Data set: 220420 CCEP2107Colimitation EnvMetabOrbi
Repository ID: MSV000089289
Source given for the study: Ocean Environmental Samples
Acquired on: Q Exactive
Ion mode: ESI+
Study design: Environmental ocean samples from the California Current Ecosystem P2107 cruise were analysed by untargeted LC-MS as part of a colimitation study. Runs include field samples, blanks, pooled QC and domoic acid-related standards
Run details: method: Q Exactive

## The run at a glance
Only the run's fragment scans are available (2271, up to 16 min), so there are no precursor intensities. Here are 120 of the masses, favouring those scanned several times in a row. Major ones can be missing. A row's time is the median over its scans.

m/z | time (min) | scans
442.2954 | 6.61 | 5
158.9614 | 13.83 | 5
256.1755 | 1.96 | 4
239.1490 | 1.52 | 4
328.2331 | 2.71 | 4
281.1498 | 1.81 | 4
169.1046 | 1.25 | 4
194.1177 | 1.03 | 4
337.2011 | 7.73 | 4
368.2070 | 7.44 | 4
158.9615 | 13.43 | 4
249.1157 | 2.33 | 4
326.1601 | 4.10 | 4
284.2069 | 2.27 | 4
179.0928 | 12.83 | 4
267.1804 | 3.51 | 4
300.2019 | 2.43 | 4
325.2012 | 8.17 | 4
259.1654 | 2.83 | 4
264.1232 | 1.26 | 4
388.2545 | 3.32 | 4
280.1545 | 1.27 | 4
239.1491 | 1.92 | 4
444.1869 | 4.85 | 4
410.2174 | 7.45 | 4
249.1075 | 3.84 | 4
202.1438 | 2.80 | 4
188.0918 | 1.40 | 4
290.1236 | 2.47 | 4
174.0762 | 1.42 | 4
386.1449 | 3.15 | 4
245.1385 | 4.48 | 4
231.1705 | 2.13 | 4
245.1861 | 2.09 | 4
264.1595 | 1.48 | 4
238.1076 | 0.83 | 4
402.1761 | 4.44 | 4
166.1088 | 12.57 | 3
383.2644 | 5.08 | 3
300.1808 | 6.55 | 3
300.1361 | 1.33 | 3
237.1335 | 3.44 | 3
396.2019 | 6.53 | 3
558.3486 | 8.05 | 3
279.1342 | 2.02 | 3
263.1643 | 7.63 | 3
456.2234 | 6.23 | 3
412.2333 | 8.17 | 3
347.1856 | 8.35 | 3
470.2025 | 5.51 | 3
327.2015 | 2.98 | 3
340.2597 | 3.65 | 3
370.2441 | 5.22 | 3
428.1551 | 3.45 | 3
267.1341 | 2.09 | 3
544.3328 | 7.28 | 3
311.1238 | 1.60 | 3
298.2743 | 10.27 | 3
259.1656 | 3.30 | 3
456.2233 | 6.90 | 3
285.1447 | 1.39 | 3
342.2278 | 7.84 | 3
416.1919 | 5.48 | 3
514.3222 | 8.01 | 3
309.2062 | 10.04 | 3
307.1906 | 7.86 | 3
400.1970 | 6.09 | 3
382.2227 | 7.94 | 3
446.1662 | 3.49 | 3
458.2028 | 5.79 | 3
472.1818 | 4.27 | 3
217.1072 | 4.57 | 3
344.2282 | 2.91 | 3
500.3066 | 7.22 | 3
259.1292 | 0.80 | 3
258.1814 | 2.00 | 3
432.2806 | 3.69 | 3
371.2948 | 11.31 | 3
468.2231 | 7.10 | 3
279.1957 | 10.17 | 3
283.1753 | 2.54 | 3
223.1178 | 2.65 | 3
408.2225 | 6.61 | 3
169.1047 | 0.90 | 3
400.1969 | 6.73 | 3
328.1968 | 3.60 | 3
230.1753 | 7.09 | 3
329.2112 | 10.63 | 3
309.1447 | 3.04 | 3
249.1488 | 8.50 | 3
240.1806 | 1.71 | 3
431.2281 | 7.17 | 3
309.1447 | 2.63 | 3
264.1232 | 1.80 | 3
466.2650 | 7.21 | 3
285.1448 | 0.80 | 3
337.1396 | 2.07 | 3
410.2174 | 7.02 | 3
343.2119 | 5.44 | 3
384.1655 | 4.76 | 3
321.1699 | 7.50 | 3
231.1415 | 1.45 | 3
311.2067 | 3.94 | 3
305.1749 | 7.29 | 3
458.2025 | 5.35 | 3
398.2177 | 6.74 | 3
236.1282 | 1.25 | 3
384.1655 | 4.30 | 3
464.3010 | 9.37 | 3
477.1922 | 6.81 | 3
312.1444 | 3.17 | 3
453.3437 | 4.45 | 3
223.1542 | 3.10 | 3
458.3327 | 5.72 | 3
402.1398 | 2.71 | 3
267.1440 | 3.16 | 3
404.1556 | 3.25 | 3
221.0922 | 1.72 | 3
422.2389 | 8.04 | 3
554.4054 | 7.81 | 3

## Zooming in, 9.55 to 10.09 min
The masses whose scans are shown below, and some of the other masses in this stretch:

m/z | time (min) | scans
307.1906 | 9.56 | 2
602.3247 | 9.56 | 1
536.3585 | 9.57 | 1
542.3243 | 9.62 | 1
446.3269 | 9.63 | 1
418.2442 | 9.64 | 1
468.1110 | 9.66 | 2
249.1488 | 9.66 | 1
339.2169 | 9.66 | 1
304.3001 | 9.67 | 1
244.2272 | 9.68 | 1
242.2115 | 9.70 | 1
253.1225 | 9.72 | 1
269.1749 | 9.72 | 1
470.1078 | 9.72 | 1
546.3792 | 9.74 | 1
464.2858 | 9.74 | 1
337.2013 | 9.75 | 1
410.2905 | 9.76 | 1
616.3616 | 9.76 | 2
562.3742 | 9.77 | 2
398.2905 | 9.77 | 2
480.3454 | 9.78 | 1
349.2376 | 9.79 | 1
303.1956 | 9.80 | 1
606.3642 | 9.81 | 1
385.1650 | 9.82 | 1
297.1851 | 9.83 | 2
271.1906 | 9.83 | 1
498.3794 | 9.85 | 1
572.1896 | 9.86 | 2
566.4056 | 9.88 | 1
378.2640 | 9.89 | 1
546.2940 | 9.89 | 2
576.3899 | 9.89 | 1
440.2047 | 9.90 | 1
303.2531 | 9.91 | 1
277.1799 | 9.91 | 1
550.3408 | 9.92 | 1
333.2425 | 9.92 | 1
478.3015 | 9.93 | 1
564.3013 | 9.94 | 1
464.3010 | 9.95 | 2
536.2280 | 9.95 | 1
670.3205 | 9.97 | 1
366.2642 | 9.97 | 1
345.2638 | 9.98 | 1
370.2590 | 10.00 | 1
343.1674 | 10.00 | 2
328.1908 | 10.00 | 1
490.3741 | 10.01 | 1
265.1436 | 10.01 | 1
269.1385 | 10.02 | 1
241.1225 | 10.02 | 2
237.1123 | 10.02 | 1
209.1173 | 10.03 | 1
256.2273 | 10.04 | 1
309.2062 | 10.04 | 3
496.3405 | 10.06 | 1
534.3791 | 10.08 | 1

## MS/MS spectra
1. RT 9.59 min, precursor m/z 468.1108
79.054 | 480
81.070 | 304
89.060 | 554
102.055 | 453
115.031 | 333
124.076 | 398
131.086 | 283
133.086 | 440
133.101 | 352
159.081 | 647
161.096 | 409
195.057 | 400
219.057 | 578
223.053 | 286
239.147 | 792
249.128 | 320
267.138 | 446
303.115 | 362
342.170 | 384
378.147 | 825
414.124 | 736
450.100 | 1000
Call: Mass differences fit H2O to 450.100. Low-mass fragments fit 133.101 C10H13+, 133.086 C6H13O3+, 131.086 C10H11+, 124.076 C7H10NO+, 102.055 C4H8NO2+, 89.060 C4H9O2+, 81.070 C6H9+, 79.054 C6H7+. Possible markers: 133.086 (polyethylene glycol unit), 89.060 (polyethylene glycol unit).

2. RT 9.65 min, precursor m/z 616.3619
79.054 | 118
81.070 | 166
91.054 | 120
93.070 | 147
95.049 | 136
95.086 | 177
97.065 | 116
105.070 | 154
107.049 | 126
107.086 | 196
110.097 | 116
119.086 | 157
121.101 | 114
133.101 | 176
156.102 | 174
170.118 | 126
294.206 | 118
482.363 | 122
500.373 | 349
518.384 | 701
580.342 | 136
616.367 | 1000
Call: Mass differences fit 2 H2O to 580.342, H3PO4 to 518.384. Low-mass fragments fit 170.118 C9H16NO2+, 156.102 C8H14NO2+, 133.101 C10H13+, 121.101 C9H13+, 119.086 C9H11+, 110.097 C7H12N+, 107.086 C8H11+, 107.049 C7H7O+, 105.070 C8H9+, 97.065 C6H9O+, 95.086 C7H11+, 95.049 C6H7O+, 93.070 C7H9+, 91.054 C7H7+, 81.070 C6H9+, 79.054 C6H7+. Possible markers: 91.054 (benzyl or tropylium).

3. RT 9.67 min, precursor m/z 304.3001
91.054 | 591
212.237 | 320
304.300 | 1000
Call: [M]+ of C21H38N: Benzododecinium, CCCCCCCCCCCC[N+](C)(C)Cc1ccccc1, or an isomer much like it. Confidence 0.97. Class: Benzene and substituted derivatives.
Peak formulas, by exact mass: 91.054 C7H7+ | 212.237 C14H30N+ (C7H8 lost) | 304.300 C21H38N+ (precursor)

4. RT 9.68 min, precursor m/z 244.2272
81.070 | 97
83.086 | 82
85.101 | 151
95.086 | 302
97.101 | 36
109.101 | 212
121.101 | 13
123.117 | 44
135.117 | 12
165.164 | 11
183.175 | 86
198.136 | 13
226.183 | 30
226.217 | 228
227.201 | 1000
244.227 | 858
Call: [M+H]+ of C14H29NO2; a weak lead is N-lauroylethanolamine, CCCCCCCCCCCC(=O)NCCO or something close to it. Confidence 0.52. Class: Organonitrogen compounds.
Peak formulas, by exact mass: 81.070 C6H9+ | 83.086 C6H11+ | 85.101 C6H13+ | 95.086 C7H11+ | 109.101 C8H13+ | 123.117 C9H15+ | 183.175 C12H23O+ (C2H7NO lost) | 226.217 C14H28NO+ (H2O lost) | 227.201 C14H27O2+ (NH3 lost) | 244.227 C14H30NO2+ (precursor)

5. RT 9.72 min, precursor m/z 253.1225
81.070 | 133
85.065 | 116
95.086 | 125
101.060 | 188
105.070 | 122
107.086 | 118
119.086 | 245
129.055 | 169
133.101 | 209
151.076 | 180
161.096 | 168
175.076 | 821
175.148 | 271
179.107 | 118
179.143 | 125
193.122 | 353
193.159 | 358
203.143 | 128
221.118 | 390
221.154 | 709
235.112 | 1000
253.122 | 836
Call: Ion C17H17O2+, likely [M+H]+ of C17H16O2; structure open. Confidence 0.87.
Peak formulas, by exact mass: 81.070 C6H9+ | 85.065 C5H9O+ | 95.086 C7H11+ | 101.060 C5H9O2+ | 105.070 C8H9+ | 107.086 C8H11+ | 119.086 C9H11+ | 133.101 C10H13+ | 151.076 C9H11O2+ | 161.096 C11H13O+ (C6H4O lost) | 175.076 C11H11O2+ (C6H6 lost) | 235.112 C17H15O+ (H2O lost) | 253.122 C17H17O2+ (precursor)

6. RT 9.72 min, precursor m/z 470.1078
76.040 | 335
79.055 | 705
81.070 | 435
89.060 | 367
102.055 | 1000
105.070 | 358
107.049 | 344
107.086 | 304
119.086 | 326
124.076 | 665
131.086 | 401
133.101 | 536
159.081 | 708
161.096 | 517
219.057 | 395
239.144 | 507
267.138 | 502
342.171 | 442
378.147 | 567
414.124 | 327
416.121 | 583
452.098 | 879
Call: Tentative formulas, best first: C23H20NO10+ 0.83. Assuming C23H20NO10+: fragment formulas: 452.098 C23H18NO9+, 161.096 C11H13O+, 159.081 C11H11O+, 133.101 C10H13+, 131.086 C10H11+, 124.076 C7H10NO+, 119.086 C9H11+, 107.086 C8H11+, 107.049 C7H7O+, 105.070 C8H9+, 102.055 C4H8NO2+, 89.060 C4H9O2+, 81.070 C6H9+, 79.055 C6H7+, 76.040 C2H6NO2+. Mass differences fit H2O to 452.098.

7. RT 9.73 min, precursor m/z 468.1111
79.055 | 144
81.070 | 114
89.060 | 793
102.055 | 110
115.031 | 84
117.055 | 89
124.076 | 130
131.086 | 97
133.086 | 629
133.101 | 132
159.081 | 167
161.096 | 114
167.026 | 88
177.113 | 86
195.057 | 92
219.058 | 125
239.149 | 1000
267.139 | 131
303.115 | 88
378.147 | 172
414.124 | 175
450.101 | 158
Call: Mass differences fit H2O to 450.101. Low-mass fragments fit 133.101 C10H13+, 133.086 C6H13O3+, 131.086 C10H11+, 124.076 C7H10NO+, 117.055 C5H9O3+, 102.055 C4H8NO2+, 89.060 C4H9O2+, 81.070 C6H9+, 79.055 C6H7+. Possible markers: 133.086 (polyethylene glycol unit), 89.060 (polyethylene glycol unit).

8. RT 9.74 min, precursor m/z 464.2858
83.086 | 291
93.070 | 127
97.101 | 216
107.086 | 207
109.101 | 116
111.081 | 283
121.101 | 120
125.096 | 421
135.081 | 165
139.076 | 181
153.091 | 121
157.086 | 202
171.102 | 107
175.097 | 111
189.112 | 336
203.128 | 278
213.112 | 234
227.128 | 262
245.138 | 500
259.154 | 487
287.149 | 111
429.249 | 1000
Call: Ion formula probably C22H42NO9+.
Peak formulas, by exact mass: 83.086 C6H11+ | 93.070 C7H9+ | 97.101 C7H13+ | 107.086 C8H11+ | 109.101 C8H13+ | 111.081 C7H11O+ | 121.101 C9H13+ | 125.096 C8H13O+ | 135.081 C9H11O+ | 139.076 C8H11O2+ | 153.091 C9H13O2+ | 157.086 C8H13O3+ | 171.102 C9H15O3+ | 175.097 C8H15O4+ | 189.112 C9H17O4+ | 203.128 C10H19O4+ | 213.112 C11H17O4+ | 227.128 C12H19O4+ | 245.138 C12H21O5+ | 259.154 C13H23O5+ | 287.149 C14H23O6+ | 429.249 C22H37O8+ (H2O + NH3 lost)

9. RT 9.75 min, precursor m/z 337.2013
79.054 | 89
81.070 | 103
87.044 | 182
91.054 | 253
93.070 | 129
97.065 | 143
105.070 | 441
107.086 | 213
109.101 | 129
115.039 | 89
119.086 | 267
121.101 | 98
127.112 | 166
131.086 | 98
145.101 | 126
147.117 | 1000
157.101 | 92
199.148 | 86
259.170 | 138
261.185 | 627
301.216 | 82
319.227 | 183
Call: Ion C19H29O5+, likely [M+H]+ of C19H28O5; structure open. Confidence 0.72.
Peak formulas, by exact mass: 79.054 C6H7+ | 81.070 C6H9+ | 87.044 C4H7O2+ | 91.054 C7H7+ | 93.070 C7H9+ | 97.065 C6H9O+ | 105.070 C8H9+ | 107.086 C8H11+ | 109.101 C8H13+ | 115.039 C5H7O3+ | 119.086 C9H11+ | 121.101 C9H13+ | 127.112 C8H15O+ | 131.086 C10H11+ | 145.101 C11H13+ | 147.117 C11H15+ | 157.101 C12H13+ | 199.148 C15H19+ | 259.170 C17H23O2+ (C2H6O3 lost) | 261.185 C17H25O2+ (C2H4O3 lost)

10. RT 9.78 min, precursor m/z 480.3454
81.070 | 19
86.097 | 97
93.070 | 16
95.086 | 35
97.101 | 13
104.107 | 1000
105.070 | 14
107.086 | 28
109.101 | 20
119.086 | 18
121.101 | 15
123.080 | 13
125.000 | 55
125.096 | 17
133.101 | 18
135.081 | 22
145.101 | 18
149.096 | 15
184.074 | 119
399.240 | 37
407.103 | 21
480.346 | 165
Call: Likely the lipid LPC O-16:1 (C24H50NO6P, [M+H]+). Confidence 0.78.
Peak formulas, by exact mass: 86.097 C5H12N+ | 104.107 C5H14NO+ | 125.000 C2H6O4P+ | 184.074 C5H15NO4P+ | 480.346 C24H51NO6P+ (precursor)

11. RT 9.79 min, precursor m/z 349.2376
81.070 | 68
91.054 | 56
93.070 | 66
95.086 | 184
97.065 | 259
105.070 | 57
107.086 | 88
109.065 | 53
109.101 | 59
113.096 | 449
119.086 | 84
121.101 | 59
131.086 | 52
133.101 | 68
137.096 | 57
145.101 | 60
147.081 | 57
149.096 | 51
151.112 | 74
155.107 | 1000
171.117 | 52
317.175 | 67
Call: Ion C21H33O4+, likely [M+H]+ of C21H32O4; structure open. Confidence 0.87.
Peak formulas, by exact mass: 81.070 C6H9+ | 91.054 C7H7+ | 93.070 C7H9+ | 95.086 C7H11+ | 97.065 C6H9O+ | 105.070 C8H9+ | 107.086 C8H11+ | 109.065 C7H9O+ | 109.101 C8H13+ | 113.096 C7H13O+ | 119.086 C9H11+ | 121.101 C9H13+ | 131.086 C10H11+ | 133.101 C10H13+ | 137.096 C9H13O+ | 145.101 C11H13+ | 147.081 C10H11O+ | 149.096 C10H13O+ | 151.112 C10H15O+ | 155.107 C9H15O2+ | 171.117 C13H15+

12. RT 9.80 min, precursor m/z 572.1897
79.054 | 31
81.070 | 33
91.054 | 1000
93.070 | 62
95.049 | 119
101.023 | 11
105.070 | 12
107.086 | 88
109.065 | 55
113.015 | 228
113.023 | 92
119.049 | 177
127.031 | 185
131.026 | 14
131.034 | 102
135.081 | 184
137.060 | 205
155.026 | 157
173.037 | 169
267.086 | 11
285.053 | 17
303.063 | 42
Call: Tentative formulas, best first: C25H35NO12P+ 0.30. Low-mass fragments fit 137.060 C8H9O2+, 135.081 C9H11O+, 131.034 C5H7O4+, 113.023 C5H5O3+, 109.065 C7H9O+, 107.086 C8H11+, 95.049 C6H7O+, 93.070 C7H9+, 91.054 C7H7+. Possible markers: 91.054 (benzyl or tropylium).

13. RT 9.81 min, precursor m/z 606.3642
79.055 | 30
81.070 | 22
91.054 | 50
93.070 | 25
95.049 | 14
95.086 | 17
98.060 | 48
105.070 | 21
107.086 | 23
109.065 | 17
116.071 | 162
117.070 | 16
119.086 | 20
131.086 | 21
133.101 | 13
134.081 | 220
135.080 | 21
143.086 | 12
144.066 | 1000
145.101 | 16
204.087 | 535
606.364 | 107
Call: Tentative formulas, best first: C33H52NO9+ 0.82. Assuming C33H52NO9+: fragments: 204.087 C8H14NO5+, 91.054 C7H7+.

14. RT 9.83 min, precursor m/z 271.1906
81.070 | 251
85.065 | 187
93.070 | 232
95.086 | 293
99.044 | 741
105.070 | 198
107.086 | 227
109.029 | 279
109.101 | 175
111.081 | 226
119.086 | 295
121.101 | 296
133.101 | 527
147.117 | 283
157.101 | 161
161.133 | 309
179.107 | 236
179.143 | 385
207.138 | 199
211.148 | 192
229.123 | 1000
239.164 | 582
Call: Ion C15H27O4+, likely [M+H]+ of C15H26O4; structure open. Confidence 0.83.
Peak formulas, by exact mass: 81.070 C6H9+ | 85.065 C5H9O+ | 93.070 C7H9+ | 95.086 C7H11+ | 99.044 C5H7O2+ | 105.070 C8H9+ | 107.086 C8H11+ | 109.029 C6H5O2+ | 109.101 C8H13+ | 111.081 C7H11O+ | 119.086 C9H11+ | 121.101 C9H13+ | 133.101 C10H13+ | 147.117 C11H15+ | 157.101 C12H13+ | 161.133 C12H17+ | 179.143 C12H19O+ (C3H8O3 lost) | 207.138 C13H19O2+ | 239.164 C14H23O3+ (CH4O lost)

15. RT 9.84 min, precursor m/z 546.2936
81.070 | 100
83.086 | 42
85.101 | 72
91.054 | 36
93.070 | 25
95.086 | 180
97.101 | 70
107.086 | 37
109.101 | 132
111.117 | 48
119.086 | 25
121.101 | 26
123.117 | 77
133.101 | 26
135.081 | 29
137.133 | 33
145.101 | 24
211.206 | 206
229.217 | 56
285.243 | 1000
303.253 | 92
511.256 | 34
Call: A weak lead: SQMG 14:0, C23H44O11S, [M+NH4]+. Confidence 0.65.
Peak formulas, by exact mass: 81.070 C6H9+ | 83.086 C6H11+ | 85.101 C6H13+ | 95.086 C7H11+ | 97.101 C7H13+ | 109.101 C8H13+ | 111.117 C8H15+ | 123.117 C9H15+ | 211.206 C14H27O+ | 229.217 C14H29O2+ | 285.243 C17H33O3+ | 303.253 C17H35O4+

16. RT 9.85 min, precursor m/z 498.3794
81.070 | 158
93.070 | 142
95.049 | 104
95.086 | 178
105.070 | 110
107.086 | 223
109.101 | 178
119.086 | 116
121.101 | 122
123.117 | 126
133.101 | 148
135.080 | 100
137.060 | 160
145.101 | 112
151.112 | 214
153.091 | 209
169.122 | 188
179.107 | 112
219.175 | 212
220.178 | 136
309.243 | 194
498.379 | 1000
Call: Ion formula probably C28H52NO6+. Confidence 0.82.
Peak formulas, by exact mass: 81.070 C6H9+ | 93.070 C7H9+ | 95.049 C6H7O+ | 95.086 C7H11+ | 105.070 C8H9+ | 107.086 C8H11+ | 109.101 C8H13+ | 119.086 C9H11+ | 121.101 C9H13+ | 123.117 C9H15+ | 133.101 C10H13+ | 135.080 C9H11O+ | 137.060 C8H9O2+ | 145.101 C11H13+ | 151.112 C10H15O+ | 153.091 C9H13O2+ | 169.122 C10H17O2+ | 179.107 C11H15O2+ | 219.175 C15H23O+ | 309.243 C19H33O3+ | 498.379 C28H52NO6+ (precursor)

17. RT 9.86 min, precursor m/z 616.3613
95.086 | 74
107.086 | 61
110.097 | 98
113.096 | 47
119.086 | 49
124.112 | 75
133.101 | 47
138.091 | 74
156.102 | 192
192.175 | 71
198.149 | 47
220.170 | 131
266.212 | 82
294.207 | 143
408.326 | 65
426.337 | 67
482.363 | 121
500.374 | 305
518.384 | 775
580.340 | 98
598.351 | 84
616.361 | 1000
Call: Tentative formulas, best first: C33H55KNO7+ 0.27. Mass differences fit H2O to 598.351, 2 H2O to 580.340, H3PO4 to 518.384. Low-mass fragments fit 156.102 C8H14NO2+, 138.091 C8H12NO+, 133.101 C10H13+, 124.112 C8H14N+, 119.086 C9H11+, 113.096 C7H13O+, 110.097 C7H12N+, 107.086 C8H11+, 95.086 C7H11+.

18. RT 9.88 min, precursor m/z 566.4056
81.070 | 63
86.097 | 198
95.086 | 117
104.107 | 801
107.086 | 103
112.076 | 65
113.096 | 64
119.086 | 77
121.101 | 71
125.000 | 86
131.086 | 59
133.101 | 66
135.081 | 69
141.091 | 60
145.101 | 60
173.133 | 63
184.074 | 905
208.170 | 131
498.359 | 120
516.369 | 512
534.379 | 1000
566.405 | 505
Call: Mass differences fit CH4O to 534.379. Low-mass fragments fit 173.133 C13H17+, 145.101 C11H13+, 141.091 C8H13O2+, 135.081 C9H11O+, 133.101 C10H13+, 131.086 C10H11+, 121.101 C9H13+, 119.086 C9H11+, 113.096 C7H13O+, 112.076 C6H10NO+, 107.086 C8H11+, 104.107 C5H14NO+, 95.086 C7H11+, 86.097 C5H12N+, 81.070 C6H9+. Possible markers: 104.107 (choline).

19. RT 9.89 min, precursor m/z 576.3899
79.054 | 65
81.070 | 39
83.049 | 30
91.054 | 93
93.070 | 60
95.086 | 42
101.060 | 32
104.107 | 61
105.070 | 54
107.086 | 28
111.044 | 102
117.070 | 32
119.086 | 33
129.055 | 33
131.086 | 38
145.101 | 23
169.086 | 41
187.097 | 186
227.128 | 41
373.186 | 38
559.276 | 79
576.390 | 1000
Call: Ion formula probably C33H54NO7+. A better scan would help confirm this. Confidence 0.80.
Peak formulas, by exact mass: 79.054 C6H7+ | 81.070 C6H9+ | 83.049 C5H7O+ | 91.054 C7H7+ | 93.070 C7H9+ | 95.086 C7H11+ | 101.060 C5H9O2+ | 104.107 C5H14NO+ | 105.070 C8H9+ | 107.086 C8H11+ | 111.044 C6H7O2+ | 117.070 C9H9+ | 119.086 C9H11+ | 129.055 C6H9O3+ | 131.086 C10H11+ | 145.101 C11H13+ | 169.086 C9H13O3+ | 187.097 C9H15O4+ | 227.128 C12H19O4+ | 576.390 C33H54NO7+ (precursor)

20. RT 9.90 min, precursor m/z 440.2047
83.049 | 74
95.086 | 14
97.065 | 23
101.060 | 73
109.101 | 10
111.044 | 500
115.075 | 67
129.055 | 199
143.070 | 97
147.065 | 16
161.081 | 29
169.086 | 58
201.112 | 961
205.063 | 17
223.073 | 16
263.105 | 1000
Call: Ion formula probably C19H35ClNO8+. Confidence 0.55.
Peak formulas, by exact mass: 83.049 C5H7O+ | 101.060 C5H9O2+ | 111.044 C6H7O2+ | 115.075 C6H11O2+ | 129.055 C6H9O3+ | 143.070 C7H11O3+ | 169.086 C9H13O3+ | 201.112 C10H17O4+ | 263.105 C12H20ClO4+

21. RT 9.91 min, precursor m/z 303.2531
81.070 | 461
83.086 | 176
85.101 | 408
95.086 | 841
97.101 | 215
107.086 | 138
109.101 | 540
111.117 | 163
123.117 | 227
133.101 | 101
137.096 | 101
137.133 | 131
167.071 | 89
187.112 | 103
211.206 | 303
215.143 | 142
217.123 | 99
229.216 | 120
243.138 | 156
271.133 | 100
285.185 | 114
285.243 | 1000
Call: A weak lead: MG 14:0, C17H34O4, [M+H]+. Confidence 0.62.
Peak formulas, by exact mass: 81.070 C6H9+ | 83.086 C6H11+ | 85.101 C6H13+ | 95.086 C7H11+ | 97.101 C7H13+ | 107.086 C8H11+ | 109.101 C8H13+ | 111.117 C8H15+ | 123.117 C9H15+ | 133.101 C10H13+ | 137.096 C9H13O+ | 137.133 C10H17+ | 211.206 C14H27O+ (C3H8O3 lost) | 229.216 C14H29O2+ (C3H6O2 lost) | 285.243 C17H33O3+ (H2O lost)

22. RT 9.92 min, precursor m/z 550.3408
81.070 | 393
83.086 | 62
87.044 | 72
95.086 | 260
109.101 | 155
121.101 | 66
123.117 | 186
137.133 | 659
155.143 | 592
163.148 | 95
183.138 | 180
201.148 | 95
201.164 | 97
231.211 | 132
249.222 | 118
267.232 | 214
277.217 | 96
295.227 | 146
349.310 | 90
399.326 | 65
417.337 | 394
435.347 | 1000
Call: Ion C27H52NO8S+, likely [M+NH4]+ of C27H48O8S; structure open. Confidence 0.89.
Peak formulas, by exact mass: 81.070 C6H9+ | 83.086 C6H11+ | 87.044 C4H7O2+ | 95.086 C7H11+ | 109.101 C8H13+ | 121.101 C9H13+ | 123.117 C9H15+ | 137.133 C10H17+ | 155.143 C10H19O+ | 163.148 C12H19+ | 183.138 C11H19O2+ | 201.148 C11H21O3+ | 201.164 C15H21+ | 231.211 C17H27+ | 249.222 C17H29O+ | 267.232 C17H31O2+ | 277.217 C18H29O2+ | 295.227 C18H31O3+ | 349.310 C23H41O2+

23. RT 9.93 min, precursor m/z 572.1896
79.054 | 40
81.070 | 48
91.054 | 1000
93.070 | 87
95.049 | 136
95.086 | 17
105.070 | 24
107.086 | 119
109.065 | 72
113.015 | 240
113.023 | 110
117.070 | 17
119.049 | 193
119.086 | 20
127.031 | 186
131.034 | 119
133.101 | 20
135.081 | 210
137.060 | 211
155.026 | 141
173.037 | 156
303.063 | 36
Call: Tentative formulas, best first: C25H35NO12P+ 0.32. Low-mass fragments fit 137.060 C8H9O2+, 135.081 C9H11O+, 131.034 C5H7O4+, 113.023 C5H5O3+, 109.065 C7H9O+, 107.086 C8H11+, 95.049 C6H7O+, 93.070 C7H9+, 91.054 C7H7+. Possible markers: 91.054 (benzyl or tropylium).

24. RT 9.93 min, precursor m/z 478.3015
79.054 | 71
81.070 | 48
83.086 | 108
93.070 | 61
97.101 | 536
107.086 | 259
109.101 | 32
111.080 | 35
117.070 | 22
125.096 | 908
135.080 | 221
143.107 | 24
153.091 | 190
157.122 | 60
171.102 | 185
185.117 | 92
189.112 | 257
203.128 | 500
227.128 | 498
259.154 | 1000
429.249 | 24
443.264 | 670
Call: Ion formula probably C23H44NO9+.
Peak formulas, by exact mass: 79.054 C6H7+ | 81.070 C6H9+ | 83.086 C6H11+ | 93.070 C7H9+ | 97.101 C7H13+ | 107.086 C8H11+ | 125.096 C8H13O+ | 135.080 C9H11O+ | 153.091 C9H13O2+ | 157.122 C9H17O2+ | 171.102 C9H15O3+ | 185.117 C10H17O3+ | 189.112 C9H17O4+ | 203.128 C10H19O4+ | 227.128 C12H19O4+ | 259.154 C13H23O5+ | 443.264 C23H39O8+ (H2O + NH3 lost)

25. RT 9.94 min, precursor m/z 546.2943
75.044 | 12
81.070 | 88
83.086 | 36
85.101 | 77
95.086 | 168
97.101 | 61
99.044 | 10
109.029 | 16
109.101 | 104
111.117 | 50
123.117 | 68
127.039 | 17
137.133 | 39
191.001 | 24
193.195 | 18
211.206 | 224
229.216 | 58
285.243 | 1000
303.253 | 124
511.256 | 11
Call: A weak lead: SQMG 14:0, C23H44O11S, [M+NH4]+. Confidence 0.67.
Peak formulas, by exact mass: 81.070 C6H9+ | 85.101 C6H13+ | 95.086 C7H11+ | 97.101 C7H13+ | 109.101 C8H13+ | 111.117 C8H15+ | 123.117 C9H15+ | 211.206 C14H27O+ | 229.216 C14H29O2+ | 285.243 C17H33O3+ | 303.253 C17H35O4+

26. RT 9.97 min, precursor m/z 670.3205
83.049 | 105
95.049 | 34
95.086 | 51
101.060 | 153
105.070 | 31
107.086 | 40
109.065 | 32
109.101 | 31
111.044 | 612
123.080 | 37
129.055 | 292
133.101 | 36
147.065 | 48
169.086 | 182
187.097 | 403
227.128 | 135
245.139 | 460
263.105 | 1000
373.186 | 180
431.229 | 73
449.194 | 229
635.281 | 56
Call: Tentative formulas, best first: C29H53NO14P+ 0.42. Low-mass fragments fit 169.086 C9H13O3+, 129.055 C6H9O3+, 111.044 C6H7O2+, 101.060 C5H9O2+, 95.086 C7H11+, 83.049 C5H7O+.

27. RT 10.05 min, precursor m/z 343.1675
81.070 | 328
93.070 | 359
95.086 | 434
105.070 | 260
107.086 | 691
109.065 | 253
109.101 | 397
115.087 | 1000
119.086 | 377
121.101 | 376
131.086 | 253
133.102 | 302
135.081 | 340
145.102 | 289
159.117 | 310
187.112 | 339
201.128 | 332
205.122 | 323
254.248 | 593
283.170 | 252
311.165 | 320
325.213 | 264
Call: Ion formula probably C18H28ClO4+. Another ion of the same compound would help confirm this. Confidence 0.89.
Peak formulas, by exact mass: 81.070 C6H9+ | 93.070 C7H9+ | 95.086 C7H11+ | 105.070 C8H9+ | 107.086 C8H11+ | 109.065 C7H9O+ | 109.101 C8H13+ | 119.086 C9H11+ | 121.101 C9H13+ | 131.086 C10H11+ | 133.102 C10H13+ | 135.081 C9H11O+ | 145.102 C11H13+ | 159.117 C12H15+ | 187.112 C13H15O+ | 205.122 C13H17O2+

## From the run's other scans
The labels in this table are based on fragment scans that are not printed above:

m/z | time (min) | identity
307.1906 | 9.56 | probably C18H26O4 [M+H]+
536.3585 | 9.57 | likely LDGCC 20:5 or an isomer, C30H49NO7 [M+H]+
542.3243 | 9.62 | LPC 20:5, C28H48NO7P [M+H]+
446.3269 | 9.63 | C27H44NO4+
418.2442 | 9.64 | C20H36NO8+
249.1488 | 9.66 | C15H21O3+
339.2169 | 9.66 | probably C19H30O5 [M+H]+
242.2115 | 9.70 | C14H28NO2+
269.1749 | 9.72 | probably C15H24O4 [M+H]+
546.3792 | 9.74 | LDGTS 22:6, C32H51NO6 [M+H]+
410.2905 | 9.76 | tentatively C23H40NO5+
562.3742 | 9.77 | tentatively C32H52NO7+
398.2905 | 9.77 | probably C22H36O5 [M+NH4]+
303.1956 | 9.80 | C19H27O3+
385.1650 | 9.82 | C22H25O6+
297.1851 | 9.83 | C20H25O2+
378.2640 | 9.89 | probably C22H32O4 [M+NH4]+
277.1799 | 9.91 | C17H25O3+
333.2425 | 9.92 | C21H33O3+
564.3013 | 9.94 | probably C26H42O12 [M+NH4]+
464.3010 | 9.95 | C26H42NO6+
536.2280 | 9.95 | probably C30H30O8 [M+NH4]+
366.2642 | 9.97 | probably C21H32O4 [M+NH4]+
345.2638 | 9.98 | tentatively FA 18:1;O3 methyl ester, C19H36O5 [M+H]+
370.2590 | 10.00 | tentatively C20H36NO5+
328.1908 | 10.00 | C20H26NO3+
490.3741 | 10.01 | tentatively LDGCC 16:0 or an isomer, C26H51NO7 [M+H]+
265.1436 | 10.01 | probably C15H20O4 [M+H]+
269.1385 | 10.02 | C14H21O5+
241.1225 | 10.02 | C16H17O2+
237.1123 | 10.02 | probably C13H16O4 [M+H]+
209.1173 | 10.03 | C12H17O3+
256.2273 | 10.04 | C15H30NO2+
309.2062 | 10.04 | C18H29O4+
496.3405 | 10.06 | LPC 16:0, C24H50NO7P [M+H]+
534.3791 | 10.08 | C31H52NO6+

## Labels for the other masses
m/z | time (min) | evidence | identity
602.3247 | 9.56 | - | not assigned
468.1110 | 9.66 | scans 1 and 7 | not assigned
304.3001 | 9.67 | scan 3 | Benzododecinium or an isomer, C21H38N [M]+, usually a lab contaminant
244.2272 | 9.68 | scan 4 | tentatively N-lauroylethanolamine or an isomer, C14H29NO2 [M+H]+
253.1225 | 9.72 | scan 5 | probably C17H16O2 [M+H]+
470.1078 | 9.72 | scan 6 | not assigned
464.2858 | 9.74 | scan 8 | tentatively C22H42NO9+
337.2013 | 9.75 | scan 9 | probably C19H28O5 [M+H]+
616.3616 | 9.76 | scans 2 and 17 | not assigned
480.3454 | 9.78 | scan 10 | likely LPC O-16:1, C24H50NO6P [M+H]+
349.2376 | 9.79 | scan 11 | probably C21H32O4 [M+H]+
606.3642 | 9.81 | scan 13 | not assigned
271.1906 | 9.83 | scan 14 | probably C15H26O4 [M+H]+
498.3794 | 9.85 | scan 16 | tentatively C28H52NO6+
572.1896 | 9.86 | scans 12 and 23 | not assigned
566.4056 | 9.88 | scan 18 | not assigned
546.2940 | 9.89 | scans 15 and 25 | tentatively SQMG 14:0, C23H44O11S [M+NH4]+
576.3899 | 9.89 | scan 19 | tentatively C33H54NO7+
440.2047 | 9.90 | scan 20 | tentatively C19H35ClNO8+
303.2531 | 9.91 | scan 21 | tentatively MG 14:0, C17H34O4 [M+H]+
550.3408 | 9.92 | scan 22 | probably C27H48O8S [M+NH4]+
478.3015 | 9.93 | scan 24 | tentatively C23H44NO9+
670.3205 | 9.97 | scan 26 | not assigned
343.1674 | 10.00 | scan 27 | tentatively C18H28ClO4+